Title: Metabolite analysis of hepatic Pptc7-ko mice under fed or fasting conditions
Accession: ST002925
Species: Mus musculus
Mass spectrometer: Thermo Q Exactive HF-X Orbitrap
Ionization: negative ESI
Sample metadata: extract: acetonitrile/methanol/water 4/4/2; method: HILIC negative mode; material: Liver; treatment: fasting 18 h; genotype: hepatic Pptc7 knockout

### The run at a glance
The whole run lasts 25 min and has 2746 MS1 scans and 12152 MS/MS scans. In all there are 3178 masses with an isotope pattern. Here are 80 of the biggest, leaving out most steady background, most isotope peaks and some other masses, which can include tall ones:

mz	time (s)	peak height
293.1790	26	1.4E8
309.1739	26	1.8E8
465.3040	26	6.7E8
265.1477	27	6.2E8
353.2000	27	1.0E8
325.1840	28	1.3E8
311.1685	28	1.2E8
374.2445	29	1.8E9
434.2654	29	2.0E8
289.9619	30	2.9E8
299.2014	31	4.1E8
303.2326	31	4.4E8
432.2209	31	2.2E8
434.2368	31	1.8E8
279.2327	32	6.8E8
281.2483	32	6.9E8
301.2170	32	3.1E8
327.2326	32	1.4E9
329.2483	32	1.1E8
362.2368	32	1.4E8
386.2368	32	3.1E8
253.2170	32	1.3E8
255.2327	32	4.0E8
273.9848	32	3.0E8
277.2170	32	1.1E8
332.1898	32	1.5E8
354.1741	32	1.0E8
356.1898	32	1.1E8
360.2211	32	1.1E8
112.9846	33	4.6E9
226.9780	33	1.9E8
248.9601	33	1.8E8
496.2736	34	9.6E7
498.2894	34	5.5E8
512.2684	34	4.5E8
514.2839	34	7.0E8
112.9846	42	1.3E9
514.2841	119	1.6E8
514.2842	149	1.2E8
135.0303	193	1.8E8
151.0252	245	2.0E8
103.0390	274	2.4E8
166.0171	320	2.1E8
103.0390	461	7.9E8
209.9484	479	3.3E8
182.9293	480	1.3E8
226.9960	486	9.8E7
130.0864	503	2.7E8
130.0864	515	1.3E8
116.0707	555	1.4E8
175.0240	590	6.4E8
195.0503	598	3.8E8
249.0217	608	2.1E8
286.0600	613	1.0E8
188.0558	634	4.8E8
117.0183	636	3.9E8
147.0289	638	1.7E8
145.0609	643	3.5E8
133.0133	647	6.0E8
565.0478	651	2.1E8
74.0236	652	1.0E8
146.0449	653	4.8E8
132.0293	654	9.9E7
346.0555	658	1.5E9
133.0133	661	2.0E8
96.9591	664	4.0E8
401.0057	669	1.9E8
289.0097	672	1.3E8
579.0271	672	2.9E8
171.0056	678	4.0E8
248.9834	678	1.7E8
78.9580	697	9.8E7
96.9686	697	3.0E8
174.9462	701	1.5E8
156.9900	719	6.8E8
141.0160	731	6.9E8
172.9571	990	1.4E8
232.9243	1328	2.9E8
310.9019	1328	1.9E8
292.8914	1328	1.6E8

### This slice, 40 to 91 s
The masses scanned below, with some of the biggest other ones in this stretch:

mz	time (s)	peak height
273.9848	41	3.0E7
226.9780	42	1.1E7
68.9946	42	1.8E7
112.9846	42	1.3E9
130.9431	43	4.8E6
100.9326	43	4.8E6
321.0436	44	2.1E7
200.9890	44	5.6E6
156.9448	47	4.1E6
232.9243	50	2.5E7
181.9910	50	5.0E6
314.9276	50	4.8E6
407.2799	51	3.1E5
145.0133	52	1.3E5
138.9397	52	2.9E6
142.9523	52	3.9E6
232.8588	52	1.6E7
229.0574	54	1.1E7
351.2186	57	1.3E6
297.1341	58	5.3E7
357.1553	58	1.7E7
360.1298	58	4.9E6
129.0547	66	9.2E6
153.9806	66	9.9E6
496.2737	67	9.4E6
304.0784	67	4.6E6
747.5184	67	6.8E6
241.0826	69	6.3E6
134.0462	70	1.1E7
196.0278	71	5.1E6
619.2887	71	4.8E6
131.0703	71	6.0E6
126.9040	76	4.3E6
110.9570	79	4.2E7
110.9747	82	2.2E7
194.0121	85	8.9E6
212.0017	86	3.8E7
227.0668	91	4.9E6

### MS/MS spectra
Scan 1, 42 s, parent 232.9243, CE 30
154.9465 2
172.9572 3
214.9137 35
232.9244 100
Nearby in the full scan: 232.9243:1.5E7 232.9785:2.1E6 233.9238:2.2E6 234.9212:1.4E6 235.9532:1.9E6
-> Likely inorganic or metal-containing ion. Confidence 0.80.

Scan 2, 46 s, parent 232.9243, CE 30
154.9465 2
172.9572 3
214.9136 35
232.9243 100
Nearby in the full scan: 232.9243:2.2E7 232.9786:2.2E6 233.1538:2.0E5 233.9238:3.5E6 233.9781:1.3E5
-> Likely inorganic or metal-containing ion. Confidence 0.80.

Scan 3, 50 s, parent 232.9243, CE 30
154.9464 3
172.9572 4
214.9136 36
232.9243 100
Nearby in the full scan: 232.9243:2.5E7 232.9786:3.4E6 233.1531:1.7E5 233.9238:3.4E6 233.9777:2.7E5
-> Likely inorganic or metal-containing ion. Confidence 0.80.

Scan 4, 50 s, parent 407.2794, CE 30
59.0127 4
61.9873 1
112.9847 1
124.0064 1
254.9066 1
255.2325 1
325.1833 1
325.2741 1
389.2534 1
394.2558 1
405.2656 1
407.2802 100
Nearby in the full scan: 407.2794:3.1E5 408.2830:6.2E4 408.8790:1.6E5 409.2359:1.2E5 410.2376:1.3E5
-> The ion is C24H39O5-. A better scan would help confirm this.

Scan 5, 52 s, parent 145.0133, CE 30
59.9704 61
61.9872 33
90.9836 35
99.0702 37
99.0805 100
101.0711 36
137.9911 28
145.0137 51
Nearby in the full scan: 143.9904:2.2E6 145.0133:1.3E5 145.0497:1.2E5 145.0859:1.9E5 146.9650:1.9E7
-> Ion formula probably C5H5O5-. A better scan would help confirm this. The spectrum may be mixed.

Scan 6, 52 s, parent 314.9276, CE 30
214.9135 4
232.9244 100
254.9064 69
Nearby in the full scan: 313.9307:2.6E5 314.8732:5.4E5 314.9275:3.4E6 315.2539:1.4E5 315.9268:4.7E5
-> Likely inorganic or metal-containing ion. Confidence 0.80.

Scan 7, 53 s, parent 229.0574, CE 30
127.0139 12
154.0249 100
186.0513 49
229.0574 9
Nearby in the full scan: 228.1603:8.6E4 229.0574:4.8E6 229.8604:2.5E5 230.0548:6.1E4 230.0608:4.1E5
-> C7H9N4O5-; most likely C7H10N4O5 as [M-H]-. No structure assigned. Confidence 0.98.
Assigned peaks: 229.0574 = C7H9N4O5- (precursor); 186.0513 = C6H8N3O4- (loss of HNCO); 154.0249 = C5H4N3O3- (loss of C2H5NO2); 127.0139 = C4H3N2O3-
Candidates for C7H10N4O5 [M-H]-, with the chance of each: 4,5-dimethoxy-7,9-dihydro-3H-purine-2,6,8-trione, COC12NC(=O)NC(=O)C1(OC)NC(=O)N2: 0.36; (5-methoxy-1-methyl-2,4,6-trioxo-1,3-diazinan-5-yl)urea, COC1(NC(N)=O)C(=O)NC(=O)N(C)C1=O: 0.04; 1-(5-methoxy-2,4,6-trioxo-1,3-diazinan-5-yl)-3-methylurea, CNC(=O)NC1(OC)C(=O)NC(=O)NC1=O: 0.03; none of these: 0.57

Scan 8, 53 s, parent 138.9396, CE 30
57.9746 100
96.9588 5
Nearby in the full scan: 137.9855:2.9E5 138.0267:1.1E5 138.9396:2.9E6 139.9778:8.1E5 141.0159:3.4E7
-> Likely inorganic or metal-containing ion. Confidence 0.65.

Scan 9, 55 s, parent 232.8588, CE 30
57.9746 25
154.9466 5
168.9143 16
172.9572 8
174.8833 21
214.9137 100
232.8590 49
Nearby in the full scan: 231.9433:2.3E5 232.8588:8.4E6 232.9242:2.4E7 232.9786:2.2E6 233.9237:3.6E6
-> Likely inorganic or metal-containing ion. Confidence 0.80. The spectrum may be mixed.

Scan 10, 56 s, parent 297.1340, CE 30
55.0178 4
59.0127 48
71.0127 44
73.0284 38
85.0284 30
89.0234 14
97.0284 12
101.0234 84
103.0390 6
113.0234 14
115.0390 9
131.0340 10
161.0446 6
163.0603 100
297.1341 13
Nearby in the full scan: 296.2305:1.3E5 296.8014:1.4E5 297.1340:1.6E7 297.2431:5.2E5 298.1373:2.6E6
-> The ion is C15H21O6-. Confidence 1.00.
Assigned peaks: 297.1341 = C15H21O6- (precursor); 163.0603 = C6H11O5-; 161.0446 = C6H9O5-; 131.0340 = C5H7O4-; 115.0390 = C5H7O3-; 113.0234 = C5H5O3-; 103.0390 = C4H7O3-; 101.0234 = C4H5O3-; 97.0284 = C5H5O2-; 89.0234 = C3H5O3-; 85.0284 = C4H5O2-; 73.0284 = C3H5O2-; 71.0127 = C3H3O2-; 59.0127 = C2H3O2-; 55.0178 = C3H3O-

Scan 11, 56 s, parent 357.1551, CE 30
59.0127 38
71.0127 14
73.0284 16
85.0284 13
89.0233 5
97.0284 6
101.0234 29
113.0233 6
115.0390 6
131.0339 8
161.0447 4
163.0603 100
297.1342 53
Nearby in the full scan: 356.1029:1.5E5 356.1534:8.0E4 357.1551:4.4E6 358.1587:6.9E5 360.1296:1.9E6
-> Elutes with scan 10, and the two masses fit one molecule, C15H22O6, as [M-H]- there and [M+CH3COO]- here. So this ion is probably C17H25O8-.
Assigned peaks: 163.0603 = C6H11O5-; 161.0447 = C6H9O5-; 131.0339 = C5H7O4-; 115.0390 = C5H7O3-; 113.0233 = C5H5O3-; 101.0234 = C4H5O3-; 97.0284 = C5H5O2-; 89.0233 = C3H5O3-; 85.0284 = C4H5O2-; 73.0284 = C3H5O2-; 71.0127 = C3H3O2-; 59.0127 = C2H3O2-

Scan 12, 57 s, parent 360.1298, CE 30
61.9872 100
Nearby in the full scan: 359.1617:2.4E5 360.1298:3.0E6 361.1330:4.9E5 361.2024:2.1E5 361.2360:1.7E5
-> Elutes with scan 10, and together they fit one molecule, C15H22O6, as [M-H]- there and [M+NO3]- here. Without that clue: Tentative formulas, best first: C15H22NO9- 0.78. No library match.

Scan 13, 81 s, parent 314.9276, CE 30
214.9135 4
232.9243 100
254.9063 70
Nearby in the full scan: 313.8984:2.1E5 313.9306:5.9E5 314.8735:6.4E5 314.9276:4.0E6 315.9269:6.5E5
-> Likely inorganic or metal-containing ion. Confidence 0.80.

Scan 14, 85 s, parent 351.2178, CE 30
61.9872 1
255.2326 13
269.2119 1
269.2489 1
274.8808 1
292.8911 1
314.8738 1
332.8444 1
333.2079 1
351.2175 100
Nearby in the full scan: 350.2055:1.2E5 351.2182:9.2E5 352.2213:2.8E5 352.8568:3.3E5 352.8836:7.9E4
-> Tentative formulas, best first: C20H31O5- 0.90. Top candidate: [M-H]- of C20H32O5. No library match.

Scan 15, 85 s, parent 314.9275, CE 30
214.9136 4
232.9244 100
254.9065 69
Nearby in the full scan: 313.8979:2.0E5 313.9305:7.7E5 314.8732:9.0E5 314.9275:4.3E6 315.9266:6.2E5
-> Likely inorganic or metal-containing ion. Confidence 0.80.

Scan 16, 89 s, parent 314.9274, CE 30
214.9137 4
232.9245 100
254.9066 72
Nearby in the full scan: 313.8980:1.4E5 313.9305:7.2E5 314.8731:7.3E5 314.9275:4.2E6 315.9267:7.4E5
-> Likely inorganic or metal-containing ion. Confidence 0.80.

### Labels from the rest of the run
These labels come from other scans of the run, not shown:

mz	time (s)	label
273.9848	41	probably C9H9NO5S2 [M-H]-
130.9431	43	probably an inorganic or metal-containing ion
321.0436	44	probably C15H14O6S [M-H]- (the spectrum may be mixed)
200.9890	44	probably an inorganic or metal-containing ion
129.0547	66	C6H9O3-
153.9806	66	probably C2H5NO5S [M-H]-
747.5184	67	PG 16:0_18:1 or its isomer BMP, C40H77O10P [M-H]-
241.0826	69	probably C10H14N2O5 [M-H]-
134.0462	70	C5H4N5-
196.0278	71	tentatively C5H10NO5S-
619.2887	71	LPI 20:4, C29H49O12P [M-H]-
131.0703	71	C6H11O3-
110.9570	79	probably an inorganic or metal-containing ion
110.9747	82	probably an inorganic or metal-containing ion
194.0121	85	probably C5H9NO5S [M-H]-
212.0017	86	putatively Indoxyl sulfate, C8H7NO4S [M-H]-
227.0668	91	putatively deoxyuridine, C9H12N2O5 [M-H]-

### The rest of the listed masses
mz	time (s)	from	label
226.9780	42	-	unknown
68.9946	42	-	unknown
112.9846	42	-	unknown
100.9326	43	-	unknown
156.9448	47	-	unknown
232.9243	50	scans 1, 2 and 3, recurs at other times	probably an inorganic or metal-containing ion (perhaps background, or a peak's tail)
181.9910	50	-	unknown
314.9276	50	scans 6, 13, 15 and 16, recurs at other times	probably an inorganic or metal-containing ion (perhaps background, or a peak's tail)
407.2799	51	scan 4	probably C24H39O5-
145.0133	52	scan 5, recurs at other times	tentatively C5H5O5- (the spectrum may be mixed) (perhaps background, or a peak's tail)
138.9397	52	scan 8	probably an inorganic or metal-containing ion
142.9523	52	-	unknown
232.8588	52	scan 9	probably an inorganic or metal-containing ion
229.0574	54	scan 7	probably C7H10N4O5 [M-H]-
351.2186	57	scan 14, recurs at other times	unknown (perhaps background, or a peak's tail)
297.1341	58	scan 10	C15H21O6-, which with 357.1553 and 360.1298 fits [M-H]- of C15H22O6
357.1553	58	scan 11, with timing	probably [M+CH3COO]- of the molecule that gives 297.1341 (C15H22O6)
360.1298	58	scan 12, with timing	probably [M+NO3]- of the molecule that gives 297.1341 (C15H22O6)
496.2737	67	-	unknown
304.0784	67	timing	probably [M+NO3]- of the molecule that gives 241.0826 (C10H14N2O5)
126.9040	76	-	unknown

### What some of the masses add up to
- At 58 s, 3 masses probably come from one molecule, C15H22O6: 297.1341 [M-H]-, 357.1553 [M+CH3COO]- and 360.1298 [M+NO3]-.
- At 69 s, 2 masses probably come from one molecule, C10H14N2O5: 241.0826 [M-H]- and 304.0784 [M+NO3]-.